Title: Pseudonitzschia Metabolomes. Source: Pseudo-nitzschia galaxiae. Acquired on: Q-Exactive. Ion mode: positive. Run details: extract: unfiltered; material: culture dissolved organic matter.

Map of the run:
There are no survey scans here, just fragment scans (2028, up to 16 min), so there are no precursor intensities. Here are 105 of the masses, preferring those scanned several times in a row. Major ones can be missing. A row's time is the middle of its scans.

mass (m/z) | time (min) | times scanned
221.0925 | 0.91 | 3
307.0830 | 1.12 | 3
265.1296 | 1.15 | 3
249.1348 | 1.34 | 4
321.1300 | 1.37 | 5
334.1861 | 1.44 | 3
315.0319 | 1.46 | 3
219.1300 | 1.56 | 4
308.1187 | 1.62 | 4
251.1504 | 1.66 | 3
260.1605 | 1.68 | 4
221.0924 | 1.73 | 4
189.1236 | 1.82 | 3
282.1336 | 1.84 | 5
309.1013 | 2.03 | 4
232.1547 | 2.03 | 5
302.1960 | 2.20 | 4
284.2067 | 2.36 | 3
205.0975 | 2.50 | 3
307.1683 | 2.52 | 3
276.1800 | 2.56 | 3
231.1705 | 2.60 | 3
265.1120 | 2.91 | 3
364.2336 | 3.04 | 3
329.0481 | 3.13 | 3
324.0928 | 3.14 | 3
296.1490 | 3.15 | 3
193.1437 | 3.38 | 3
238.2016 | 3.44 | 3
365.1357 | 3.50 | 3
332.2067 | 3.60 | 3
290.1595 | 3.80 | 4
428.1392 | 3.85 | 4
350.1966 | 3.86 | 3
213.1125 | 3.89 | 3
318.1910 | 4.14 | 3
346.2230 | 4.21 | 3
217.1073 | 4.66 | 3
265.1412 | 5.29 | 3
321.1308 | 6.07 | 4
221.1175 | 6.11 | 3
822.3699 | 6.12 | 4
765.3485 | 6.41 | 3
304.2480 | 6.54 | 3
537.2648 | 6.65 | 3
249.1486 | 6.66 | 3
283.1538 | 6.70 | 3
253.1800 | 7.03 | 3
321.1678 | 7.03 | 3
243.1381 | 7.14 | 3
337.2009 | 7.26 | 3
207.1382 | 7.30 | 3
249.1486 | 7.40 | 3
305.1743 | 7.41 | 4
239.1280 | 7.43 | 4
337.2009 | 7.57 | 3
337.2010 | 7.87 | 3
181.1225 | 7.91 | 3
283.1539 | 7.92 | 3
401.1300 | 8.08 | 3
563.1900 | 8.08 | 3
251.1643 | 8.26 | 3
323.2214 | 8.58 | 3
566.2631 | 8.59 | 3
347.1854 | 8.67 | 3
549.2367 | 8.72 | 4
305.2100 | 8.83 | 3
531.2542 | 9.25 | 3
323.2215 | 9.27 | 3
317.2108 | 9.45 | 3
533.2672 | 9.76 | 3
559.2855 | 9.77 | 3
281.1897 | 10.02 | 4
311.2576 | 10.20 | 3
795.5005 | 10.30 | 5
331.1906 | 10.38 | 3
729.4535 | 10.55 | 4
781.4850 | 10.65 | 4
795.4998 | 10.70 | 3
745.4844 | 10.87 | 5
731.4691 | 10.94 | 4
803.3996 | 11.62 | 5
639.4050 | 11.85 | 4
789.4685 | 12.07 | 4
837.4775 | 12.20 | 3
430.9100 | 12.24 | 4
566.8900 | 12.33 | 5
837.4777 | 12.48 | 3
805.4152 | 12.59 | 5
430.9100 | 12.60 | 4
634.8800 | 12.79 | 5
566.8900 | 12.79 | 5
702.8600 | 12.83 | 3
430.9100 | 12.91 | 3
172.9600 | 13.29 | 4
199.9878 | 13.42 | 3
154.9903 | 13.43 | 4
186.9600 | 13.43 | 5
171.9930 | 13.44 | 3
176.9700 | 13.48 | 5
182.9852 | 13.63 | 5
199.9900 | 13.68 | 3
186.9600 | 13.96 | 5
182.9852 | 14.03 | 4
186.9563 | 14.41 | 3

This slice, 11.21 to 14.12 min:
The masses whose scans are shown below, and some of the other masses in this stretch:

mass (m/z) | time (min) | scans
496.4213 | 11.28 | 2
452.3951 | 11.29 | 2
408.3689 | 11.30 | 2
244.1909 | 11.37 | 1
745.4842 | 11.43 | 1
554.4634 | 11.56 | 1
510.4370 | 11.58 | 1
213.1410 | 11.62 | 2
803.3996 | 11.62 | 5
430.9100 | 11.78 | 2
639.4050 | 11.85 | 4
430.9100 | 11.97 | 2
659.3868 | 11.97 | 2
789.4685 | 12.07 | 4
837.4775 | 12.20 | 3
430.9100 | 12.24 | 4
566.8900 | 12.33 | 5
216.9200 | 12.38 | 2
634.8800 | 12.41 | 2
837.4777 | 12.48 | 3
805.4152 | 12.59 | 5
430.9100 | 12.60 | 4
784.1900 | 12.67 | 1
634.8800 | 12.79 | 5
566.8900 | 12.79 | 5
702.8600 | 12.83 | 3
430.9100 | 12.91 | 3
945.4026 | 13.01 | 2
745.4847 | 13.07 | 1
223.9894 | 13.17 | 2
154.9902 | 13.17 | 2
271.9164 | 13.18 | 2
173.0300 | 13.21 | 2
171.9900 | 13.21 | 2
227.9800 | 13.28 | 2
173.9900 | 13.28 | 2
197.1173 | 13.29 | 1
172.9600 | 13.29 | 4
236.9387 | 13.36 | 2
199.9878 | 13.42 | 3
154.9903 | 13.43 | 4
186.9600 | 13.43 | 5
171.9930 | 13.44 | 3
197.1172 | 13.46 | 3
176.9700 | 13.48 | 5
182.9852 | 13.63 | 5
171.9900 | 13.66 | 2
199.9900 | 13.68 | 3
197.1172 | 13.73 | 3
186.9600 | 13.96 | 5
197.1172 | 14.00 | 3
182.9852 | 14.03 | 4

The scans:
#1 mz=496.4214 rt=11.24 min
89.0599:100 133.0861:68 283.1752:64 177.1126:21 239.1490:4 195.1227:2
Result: C26H58NO7+; most likely C26H54O7 as [M+NH4]+. No structure assigned. Confidence 0.92. Class: Organooxygen compounds.
Peak formulas, by exact mass:
- 283.1752 C12H27O7+

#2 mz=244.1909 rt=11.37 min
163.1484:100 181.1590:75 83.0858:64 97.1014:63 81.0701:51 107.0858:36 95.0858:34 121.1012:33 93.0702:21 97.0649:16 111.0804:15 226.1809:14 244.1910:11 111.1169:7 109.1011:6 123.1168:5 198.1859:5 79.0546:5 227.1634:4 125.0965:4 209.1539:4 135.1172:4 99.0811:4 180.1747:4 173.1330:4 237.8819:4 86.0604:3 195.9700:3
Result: The ion is C13H26NO3+. Confidence 1.00.
Peak formulas, by exact mass:
- 244.1910 precursor
- 226.1809 C13H24NO2+ (H2O lost)
- 209.1539 C13H21O2+ (H2O + NH3 lost)
- 198.1859 C12H24NO+ (CH2O2 lost)
- 181.1590 C12H21O+ (CH5NO2 lost)
- 163.1484 C12H19+
- 125.0965 C8H13O+ (C5H13NO2 lost)
- 123.1168 C9H15+ (C4H11NO3 lost)
- 121.1012 C9H13+
- 111.1169 C8H15+ (C5H11NO3 lost)
- 111.0804 C7H11O+ (C6H15NO2 lost)
- 109.1011 C8H13+ (C5H13NO3 lost)
- 107.0858 C8H11+
- 97.1014 C7H13+ (C6H13NO3 lost)
- 97.0649 C6H9O+ (C7H17NO2 lost)
- 95.0858 C7H11+ (C6H15NO3 lost)
- 93.0702 C7H9+
- 83.0858 C6H11+ (C7H15NO3 lost)
- 81.0701 C6H9+ (C7H17NO3 lost)
- 79.0546 C6H7+

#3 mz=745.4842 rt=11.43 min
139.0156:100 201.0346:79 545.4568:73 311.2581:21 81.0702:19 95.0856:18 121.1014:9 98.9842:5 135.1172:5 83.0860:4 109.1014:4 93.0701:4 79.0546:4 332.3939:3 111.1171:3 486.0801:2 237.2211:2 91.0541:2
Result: Low-mass fragments fit 121.1014 C9H13+, 95.0856 C7H11+, 81.0702 C6H9+.

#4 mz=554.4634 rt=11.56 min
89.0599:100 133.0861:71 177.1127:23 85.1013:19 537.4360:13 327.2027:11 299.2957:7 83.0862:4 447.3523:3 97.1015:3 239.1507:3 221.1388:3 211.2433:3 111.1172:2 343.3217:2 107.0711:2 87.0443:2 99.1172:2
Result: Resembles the [M+NH4]+ spectrum of Polidocanol (CCCCCCCCCCCCOCCOCCOCCOCCOCCOCCOCCOCCOCCO, m/z 600.4681); the precursor differs by -CH2O2. Ion C29H64NO8+, neutral C29H60O8. The formula is firmer than the structure.
Peak formulas, by exact mass:
- 537.4360 C29H61O8+ (NH3 lost)
- 327.2027 C14H31O8+
- 111.1172 C8H15+
- 107.0711 C4H11O3+
- 99.1172 C7H15+
- 97.1015 C7H13+
- 87.0443 C4H7O2+
- 85.1013 C6H13+
- 83.0862 C6H11+

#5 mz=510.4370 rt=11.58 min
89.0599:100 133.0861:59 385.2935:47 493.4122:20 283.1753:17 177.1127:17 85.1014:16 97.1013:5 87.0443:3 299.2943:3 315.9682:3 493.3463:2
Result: C27H60NO7+; most likely C27H56O7 as [M+NH4]+. No structure assigned. Confidence 0.96. Class: Organooxygen compounds.
Candidates for C27H56O7 [M+NH4]+, with the chance of each:
- CCCCCCCCCCCCCCCOCCOCCOCCOCCOCCOCCO: 50%
- other: 50%
Peak formulas, by exact mass:
- 493.4122 C27H57O7+ (NH3 lost)
- 283.1753 C12H27O7+
- 97.1013 C7H13+
- 85.1014 C6H13+

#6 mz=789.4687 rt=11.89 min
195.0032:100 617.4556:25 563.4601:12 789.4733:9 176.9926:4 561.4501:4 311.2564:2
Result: Best ion formula, uncertain: C42H71NaO10P+.
Peak formulas, by exact mass:
- 789.4733 precursor
- 195.0032 C3H9NaO6P+
- 176.9926 C3H7NaO5P+

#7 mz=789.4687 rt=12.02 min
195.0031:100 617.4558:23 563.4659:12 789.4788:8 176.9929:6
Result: Best ion formula, uncertain: C42H71NaO10P+.
Peak formulas, by exact mass:
- 195.0031 C3H9NaO6P+
- 176.9929 C3H7NaO5P+

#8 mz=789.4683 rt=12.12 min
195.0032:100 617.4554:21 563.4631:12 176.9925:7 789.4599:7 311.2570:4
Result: Best ion formula, uncertain: C42H71NaO10P+.
Peak formulas, by exact mass:
- 789.4599 precursor
- 195.0032 C3H9NaO6P+
- 176.9925 C3H7NaO5P+

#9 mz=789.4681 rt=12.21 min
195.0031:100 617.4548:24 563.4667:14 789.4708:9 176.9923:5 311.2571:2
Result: Best ion formula, uncertain: C42H71NaO10P+.
Peak formulas, by exact mass:
- 789.4708 precursor
- 195.0031 C3H9NaO6P+
- 176.9923 C3H7NaO5P+

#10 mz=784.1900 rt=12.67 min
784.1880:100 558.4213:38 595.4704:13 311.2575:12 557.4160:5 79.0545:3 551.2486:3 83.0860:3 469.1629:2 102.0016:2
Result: Low-mass fragments fit 83.0860 C6H11+, 79.0545 C6H7+.

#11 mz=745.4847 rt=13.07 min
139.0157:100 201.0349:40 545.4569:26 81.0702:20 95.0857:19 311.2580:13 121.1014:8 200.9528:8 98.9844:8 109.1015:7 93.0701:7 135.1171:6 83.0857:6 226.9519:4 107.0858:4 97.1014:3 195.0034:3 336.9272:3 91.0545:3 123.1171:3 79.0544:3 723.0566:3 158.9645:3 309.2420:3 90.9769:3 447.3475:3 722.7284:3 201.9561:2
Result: Low-mass fragments fit 135.1171 C10H15+, 121.1014 C9H13+, 109.1015 C8H13+, 95.0857 C7H11+, 93.0701 C7H9+, 83.0857 C6H11+, 81.0702 C6H9+.

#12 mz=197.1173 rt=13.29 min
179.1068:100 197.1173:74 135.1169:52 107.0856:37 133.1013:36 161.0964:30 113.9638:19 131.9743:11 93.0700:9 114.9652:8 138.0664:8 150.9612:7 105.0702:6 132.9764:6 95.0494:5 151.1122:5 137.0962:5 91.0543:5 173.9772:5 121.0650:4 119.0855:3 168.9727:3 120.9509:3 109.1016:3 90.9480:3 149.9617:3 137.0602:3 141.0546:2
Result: [M+H]+ of Loliolide (C11H16O3); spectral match. CC1(C)CC(O)CC2(C)OC(=O)C=C12.
Peak formulas, by exact mass:
- 197.1173 precursor
- 179.1068 C11H15O2+ (H2O lost)
- 161.0964 C11H13O+ (2 H2O lost)
- 151.1122 C10H15O+ (CH2O2 lost)
- 137.0962 C9H13O+ (C2H4O2 lost)
- 137.0602 C8H9O2+ (C3H8O lost)
- 135.1169 C10H15+ (CH2O3 lost)
- 133.1013 C10H13+ (CH2O2 + H2O lost)
- 121.0650 C8H9O+ (C3H8O2 lost)
- 119.0855 C9H11+ (C2H6O3 lost)
- 109.1016 C8H13+ (C3H4O3 lost)
- 107.0856 C8H11+ (C3H6O3 lost)
- 105.0702 C8H9+ (C3H8O3 lost)
- 95.0494 C6H7O+ (C5H10O2 lost)
- 93.0700 C7H9+ (C4H8O3 lost)
- 91.0543 C7H7+ (C4H10O3 lost)

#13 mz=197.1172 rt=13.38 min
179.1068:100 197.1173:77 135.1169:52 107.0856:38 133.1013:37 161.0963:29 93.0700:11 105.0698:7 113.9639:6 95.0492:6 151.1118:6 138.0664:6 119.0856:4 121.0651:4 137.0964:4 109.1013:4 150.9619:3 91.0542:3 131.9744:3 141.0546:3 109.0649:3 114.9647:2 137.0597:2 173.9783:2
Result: [M+H]+ of Loliolide (C11H16O3); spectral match. CC1(C)CC(O)CC2(C)OC(=O)C=C12. Compound class: Organoheterocyclic compounds > Benzofurans.
Peak formulas, by exact mass:
- 197.1173 precursor
- 179.1068 C11H15O2+ (H2O lost)
- 161.0963 C11H13O+ (2 H2O lost)
- 151.1118 C10H15O+ (CH2O2 lost)
- 137.0964 C9H13O+ (C2H4O2 lost)
- 137.0597 C8H9O2+ (C3H8O lost)
- 135.1169 C10H15+ (CH2O3 lost)
- 133.1013 C10H13+ (CH2O2 + H2O lost)
- 121.0651 C8H9O+ (C3H8O2 lost)
- 119.0856 C9H11+ (C2H6O3 lost)
- 109.1013 C8H13+ (C3H4O3 lost)
- 109.0649 C7H9O+ (C4H8O2 lost)
- 107.0856 C8H11+ (C3H6O3 lost)
- 105.0698 C8H9+ (C3H8O3 lost)
- 95.0492 C6H7O+ (C5H10O2 lost)
- 93.0700 C7H9+ (C4H8O3 lost)
- 91.0542 C7H7+ (C4H10O3 lost)

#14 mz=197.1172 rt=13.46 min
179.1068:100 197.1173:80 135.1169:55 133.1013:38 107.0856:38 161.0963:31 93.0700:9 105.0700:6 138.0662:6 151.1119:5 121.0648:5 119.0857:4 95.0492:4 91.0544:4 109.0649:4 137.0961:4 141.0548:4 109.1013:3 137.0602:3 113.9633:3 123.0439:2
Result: [M+H]+, C11H16O3, O=C1C=C2C(C)(C)CC(O)CC2(C)O1, Loliolide [level 2]. Belongs to Benzofurans.
Peak formulas, by exact mass:
- 197.1173 precursor
- 179.1068 C11H15O2+ (H2O lost)
- 161.0963 C11H13O+ (2 H2O lost)
- 151.1119 C10H15O+ (CH2O2 lost)
- 137.0961 C9H13O+ (C2H4O2 lost)
- 137.0602 C8H9O2+ (C3H8O lost)
- 135.1169 C10H15+ (CH2O3 lost)
- 133.1013 C10H13+ (CH2O2 + H2O lost)
- 123.0439 C7H7O2+ (C4H10O lost)
- 121.0648 C8H9O+ (C3H8O2 lost)
- 119.0857 C9H11+ (C2H6O3 lost)
- 109.1013 C8H13+ (C3H4O3 lost)
- 109.0649 C7H9O+ (C4H8O2 lost)
- 107.0856 C8H11+ (C3H6O3 lost)
- 105.0700 C8H9+ (C3H8O3 lost)
- 95.0492 C6H7O+ (C5H10O2 lost)
- 93.0700 C7H9+ (C4H8O3 lost)
- 91.0544 C7H7+ (C4H10O3 lost)

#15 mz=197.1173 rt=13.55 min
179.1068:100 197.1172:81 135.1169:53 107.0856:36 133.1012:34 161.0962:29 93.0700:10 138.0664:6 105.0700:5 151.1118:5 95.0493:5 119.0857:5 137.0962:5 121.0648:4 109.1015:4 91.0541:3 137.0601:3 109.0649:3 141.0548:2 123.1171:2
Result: Neutral formula C11H16O3 ([M+H]+); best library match Loliolide, SMILES CC1(C)CC(O)CC2(C)OC(=O)C=C12.
Peak formulas, by exact mass:
- 197.1172 precursor
- 179.1068 C11H15O2+ (H2O lost)
- 161.0962 C11H13O+ (2 H2O lost)
- 151.1118 C10H15O+ (CH2O2 lost)
- 137.0962 C9H13O+ (C2H4O2 lost)
- 137.0601 C8H9O2+ (C3H8O lost)
- 135.1169 C10H15+ (CH2O3 lost)
- 133.1012 C10H13+ (CH2O2 + H2O lost)
- 123.1171 C9H15+ (C2H2O3 lost)
- 121.0648 C8H9O+ (C3H8O2 lost)
- 119.0857 C9H11+ (C2H6O3 lost)
- 109.1015 C8H13+ (C3H4O3 lost)
- 109.0649 C7H9O+ (C4H8O2 lost)
- 107.0856 C8H11+ (C3H6O3 lost)
- 105.0700 C8H9+ (C3H8O3 lost)
- 95.0493 C6H7O+ (C5H10O2 lost)
- 93.0700 C7H9+ (C4H8O3 lost)
- 91.0541 C7H7+ (C4H10O3 lost)

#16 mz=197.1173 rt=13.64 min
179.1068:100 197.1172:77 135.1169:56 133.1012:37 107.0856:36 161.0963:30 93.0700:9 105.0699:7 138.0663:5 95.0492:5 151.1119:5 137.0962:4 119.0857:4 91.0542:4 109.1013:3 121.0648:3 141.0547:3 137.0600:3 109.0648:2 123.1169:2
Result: Neutral formula C11H16O3 ([M+H]+); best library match Loliolide, SMILES CC1(C)CC(O)CC2(C)OC(=O)C=C12.
Peak formulas, by exact mass:
- 197.1172 precursor
- 179.1068 C11H15O2+ (H2O lost)
- 161.0963 C11H13O+ (2 H2O lost)
- 151.1119 C10H15O+ (CH2O2 lost)
- 137.0962 C9H13O+ (C2H4O2 lost)
- 137.0600 C8H9O2+ (C3H8O lost)
- 135.1169 C10H15+ (CH2O3 lost)
- 133.1012 C10H13+ (CH2O2 + H2O lost)
- 123.1169 C9H15+ (C2H2O3 lost)
- 121.0648 C8H9O+ (C3H8O2 lost)
- 119.0857 C9H11+ (C2H6O3 lost)
- 109.1013 C8H13+ (C3H4O3 lost)
- 109.0648 C7H9O+ (C4H8O2 lost)
- 107.0856 C8H11+ (C3H6O3 lost)
- 105.0699 C8H9+ (C3H8O3 lost)
- 95.0492 C6H7O+ (C5H10O2 lost)
- 93.0700 C7H9+ (C4H8O3 lost)
- 91.0542 C7H7+ (C4H10O3 lost)

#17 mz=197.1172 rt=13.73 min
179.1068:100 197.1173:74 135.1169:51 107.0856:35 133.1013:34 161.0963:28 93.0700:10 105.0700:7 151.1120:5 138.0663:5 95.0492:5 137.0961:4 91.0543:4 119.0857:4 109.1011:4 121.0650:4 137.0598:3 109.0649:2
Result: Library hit: Loliolide; C11H16O3; [M+H]+; CC1(C)CC(O)CC2(C)OC(=O)C=C12.
Peak formulas, by exact mass:
- 197.1173 precursor
- 179.1068 C11H15O2+ (H2O lost)
- 161.0963 C11H13O+ (2 H2O lost)
- 151.1120 C10H15O+ (CH2O2 lost)
- 137.0961 C9H13O+ (C2H4O2 lost)
- 137.0598 C8H9O2+ (C3H8O lost)
- 135.1169 C10H15+ (CH2O3 lost)
- 133.1013 C10H13+ (CH2O2 + H2O lost)
- 121.0650 C8H9O+ (C3H8O2 lost)
- 119.0857 C9H11+ (C2H6O3 lost)
- 109.1011 C8H13+ (C3H4O3 lost)
- 109.0649 C7H9O+ (C4H8O2 lost)
- 107.0856 C8H11+ (C3H6O3 lost)
- 105.0700 C8H9+ (C3H8O3 lost)
- 95.0492 C6H7O+ (C5H10O2 lost)
- 93.0700 C7H9+ (C4H8O3 lost)
- 91.0543 C7H7+ (C4H10O3 lost)

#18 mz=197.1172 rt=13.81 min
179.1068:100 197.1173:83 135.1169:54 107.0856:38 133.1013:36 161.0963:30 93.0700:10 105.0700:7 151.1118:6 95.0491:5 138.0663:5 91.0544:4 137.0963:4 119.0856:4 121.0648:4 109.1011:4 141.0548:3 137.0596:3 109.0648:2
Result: Putatively Loliolide (C11H16O3, [M+H]+): C12=CC(=O)OC1(C)CC(O)CC2(C)C.
Peak formulas, by exact mass:
- 197.1173 precursor
- 179.1068 C11H15O2+ (H2O lost)
- 161.0963 C11H13O+ (2 H2O lost)
- 151.1118 C10H15O+ (CH2O2 lost)
- 137.0963 C9H13O+ (C2H4O2 lost)
- 137.0596 C8H9O2+ (C3H8O lost)
- 135.1169 C10H15+ (CH2O3 lost)
- 133.1013 C10H13+ (CH2O2 + H2O lost)
- 121.0648 C8H9O+ (C3H8O2 lost)
- 119.0856 C9H11+ (C2H6O3 lost)
- 109.1011 C8H13+ (C3H4O3 lost)
- 109.0648 C7H9O+ (C4H8O2 lost)
- 107.0856 C8H11+ (C3H6O3 lost)
- 105.0700 C8H9+ (C3H8O3 lost)
- 95.0491 C6H7O+ (C5H10O2 lost)
- 93.0700 C7H9+ (C4H8O3 lost)
- 91.0544 C7H7+ (C4H10O3 lost)

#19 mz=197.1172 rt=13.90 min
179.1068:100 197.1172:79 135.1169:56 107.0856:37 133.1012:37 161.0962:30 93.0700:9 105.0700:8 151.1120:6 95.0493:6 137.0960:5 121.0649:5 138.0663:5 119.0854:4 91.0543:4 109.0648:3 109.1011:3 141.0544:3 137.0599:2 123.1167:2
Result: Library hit: Loliolide; C11H16O3; [M+H]+; C1=C2C(C)(C)CC(O)CC2(C)OC1=O.
Peak formulas, by exact mass:
- 197.1172 precursor
- 179.1068 C11H15O2+ (H2O lost)
- 161.0962 C11H13O+ (2 H2O lost)
- 151.1120 C10H15O+ (CH2O2 lost)
- 137.0960 C9H13O+ (C2H4O2 lost)
- 137.0599 C8H9O2+ (C3H8O lost)
- 135.1169 C10H15+ (CH2O3 lost)
- 133.1012 C10H13+ (CH2O2 + H2O lost)
- 123.1167 C9H15+ (C2H2O3 lost)
- 121.0649 C8H9O+ (C3H8O2 lost)
- 119.0854 C9H11+ (C2H6O3 lost)
- 109.1011 C8H13+ (C3H4O3 lost)
- 109.0648 C7H9O+ (C4H8O2 lost)
- 107.0856 C8H11+ (C3H6O3 lost)
- 105.0700 C8H9+ (C3H8O3 lost)
- 95.0493 C6H7O+ (C5H10O2 lost)
- 93.0700 C7H9+ (C4H8O3 lost)
- 91.0543 C7H7+ (C4H10O3 lost)

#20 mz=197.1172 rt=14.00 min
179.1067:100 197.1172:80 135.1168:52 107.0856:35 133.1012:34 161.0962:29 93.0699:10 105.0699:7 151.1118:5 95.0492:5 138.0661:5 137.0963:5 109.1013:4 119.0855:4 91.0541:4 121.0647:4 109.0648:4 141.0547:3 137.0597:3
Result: Level 2: Loliolide | C11H16O3 | [M+H]+ | OC1CC(C)(C)C2=CC(=O)OC2(C)C1. Belongs to Benzofurans.
Peak formulas, by exact mass:
- 197.1172 precursor
- 179.1067 C11H15O2+ (H2O lost)
- 161.0962 C11H13O+ (2 H2O lost)
- 151.1118 C10H15O+ (CH2O2 lost)
- 137.0963 C9H13O+ (C2H4O2 lost)
- 137.0597 C8H9O2+ (C3H8O lost)
- 135.1168 C10H15+ (CH2O3 lost)
- 133.1012 C10H13+ (CH2O2 + H2O lost)
- 121.0647 C8H9O+ (C3H8O2 lost)
- 119.0855 C9H11+ (C2H6O3 lost)
- 109.1013 C8H13+ (C3H4O3 lost)
- 109.0648 C7H9O+ (C4H8O2 lost)
- 107.0856 C8H11+ (C3H6O3 lost)
- 105.0699 C8H9+ (C3H8O3 lost)
- 95.0492 C6H7O+ (C5H10O2 lost)
- 93.0699 C7H9+ (C4H8O3 lost)
- 91.0541 C7H7+ (C4H10O3 lost)

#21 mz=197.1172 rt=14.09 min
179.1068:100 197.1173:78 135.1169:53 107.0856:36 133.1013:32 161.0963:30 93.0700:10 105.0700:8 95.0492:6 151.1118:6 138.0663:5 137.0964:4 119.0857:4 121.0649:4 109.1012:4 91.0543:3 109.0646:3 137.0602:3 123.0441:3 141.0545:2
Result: Loliolide, C11H16O3, [M+H]+, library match (level 2). SMILES C1=C2C(C)(C)CC(O)CC2(C)OC1=O.
Peak formulas, by exact mass:
- 197.1173 precursor
- 179.1068 C11H15O2+ (H2O lost)
- 161.0963 C11H13O+ (2 H2O lost)
- 151.1118 C10H15O+ (CH2O2 lost)
- 137.0964 C9H13O+ (C2H4O2 lost)
- 137.0602 C8H9O2+ (C3H8O lost)
- 135.1169 C10H15+ (CH2O3 lost)
- 133.1013 C10H13+ (CH2O2 + H2O lost)
- 123.0441 C7H7O2+ (C4H10O lost)
- 121.0649 C8H9O+ (C3H8O2 lost)
- 119.0857 C9H11+ (C2H6O3 lost)
- 109.1012 C8H13+ (C3H4O3 lost)
- 109.0646 C7H9O+ (C4H8O2 lost)
- 107.0856 C8H11+ (C3H6O3 lost)
- 105.0700 C8H9+ (C3H8O3 lost)
- 95.0492 C6H7O+ (C5H10O2 lost)
- 93.0700 C7H9+ (C4H8O3 lost)
- 91.0543 C7H7+ (C4H10O3 lost)

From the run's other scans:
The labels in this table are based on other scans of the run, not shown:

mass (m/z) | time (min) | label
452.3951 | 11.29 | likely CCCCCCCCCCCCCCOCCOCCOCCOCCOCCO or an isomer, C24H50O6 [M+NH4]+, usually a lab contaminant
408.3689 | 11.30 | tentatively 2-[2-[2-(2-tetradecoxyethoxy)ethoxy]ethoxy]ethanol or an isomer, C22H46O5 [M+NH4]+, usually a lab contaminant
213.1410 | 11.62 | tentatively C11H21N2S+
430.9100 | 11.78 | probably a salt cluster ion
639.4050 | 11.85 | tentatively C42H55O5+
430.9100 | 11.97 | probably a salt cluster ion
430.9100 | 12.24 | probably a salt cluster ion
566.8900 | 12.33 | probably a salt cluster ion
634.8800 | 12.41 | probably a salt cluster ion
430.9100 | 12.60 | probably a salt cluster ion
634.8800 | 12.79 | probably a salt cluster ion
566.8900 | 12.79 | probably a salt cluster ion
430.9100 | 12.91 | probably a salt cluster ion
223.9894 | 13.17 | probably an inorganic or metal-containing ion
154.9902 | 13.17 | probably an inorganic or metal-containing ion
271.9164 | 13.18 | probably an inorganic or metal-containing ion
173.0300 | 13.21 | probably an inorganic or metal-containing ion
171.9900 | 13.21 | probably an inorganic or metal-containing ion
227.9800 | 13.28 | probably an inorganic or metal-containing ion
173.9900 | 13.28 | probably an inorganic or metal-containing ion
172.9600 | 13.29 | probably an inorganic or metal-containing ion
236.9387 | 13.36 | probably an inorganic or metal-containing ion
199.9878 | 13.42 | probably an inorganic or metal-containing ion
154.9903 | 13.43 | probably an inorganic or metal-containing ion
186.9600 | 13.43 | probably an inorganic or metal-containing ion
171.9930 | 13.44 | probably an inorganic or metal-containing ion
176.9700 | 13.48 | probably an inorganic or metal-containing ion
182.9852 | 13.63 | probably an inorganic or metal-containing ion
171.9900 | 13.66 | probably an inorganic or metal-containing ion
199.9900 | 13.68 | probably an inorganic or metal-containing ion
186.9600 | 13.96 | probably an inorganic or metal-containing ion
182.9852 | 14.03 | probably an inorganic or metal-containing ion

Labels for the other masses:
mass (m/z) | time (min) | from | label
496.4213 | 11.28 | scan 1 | probably C26H54O7 [M+NH4]+, in a PEG-type series, so probably a contaminant
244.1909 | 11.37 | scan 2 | C13H26NO3+
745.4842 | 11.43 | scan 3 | unlabelled
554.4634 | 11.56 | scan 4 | probably C29H60O8 [M+NH4]+
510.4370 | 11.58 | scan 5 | probably C27H56O7 [M+NH4]+
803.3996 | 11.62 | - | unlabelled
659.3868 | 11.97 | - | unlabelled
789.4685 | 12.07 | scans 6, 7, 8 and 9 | tentatively C42H71NaO10P+
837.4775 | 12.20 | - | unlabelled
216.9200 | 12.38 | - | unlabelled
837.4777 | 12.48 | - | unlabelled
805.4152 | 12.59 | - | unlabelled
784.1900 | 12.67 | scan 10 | unlabelled
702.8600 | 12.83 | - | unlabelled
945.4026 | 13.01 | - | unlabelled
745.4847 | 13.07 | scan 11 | unlabelled
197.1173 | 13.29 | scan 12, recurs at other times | putatively Loliolide, C11H16O3 [M+H]+ (perhaps background, or a peak's tail)
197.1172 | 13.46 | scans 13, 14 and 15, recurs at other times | putatively Loliolide, C11H16O3 [M+H]+ (perhaps background, or a peak's tail)
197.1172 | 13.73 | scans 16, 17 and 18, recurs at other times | putatively Loliolide, C11H16O3 [M+H]+ (perhaps background, or a peak's tail)
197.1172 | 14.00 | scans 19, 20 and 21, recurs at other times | putatively Loliolide, C11H16O3 [M+H]+ (perhaps background, or a peak's tail)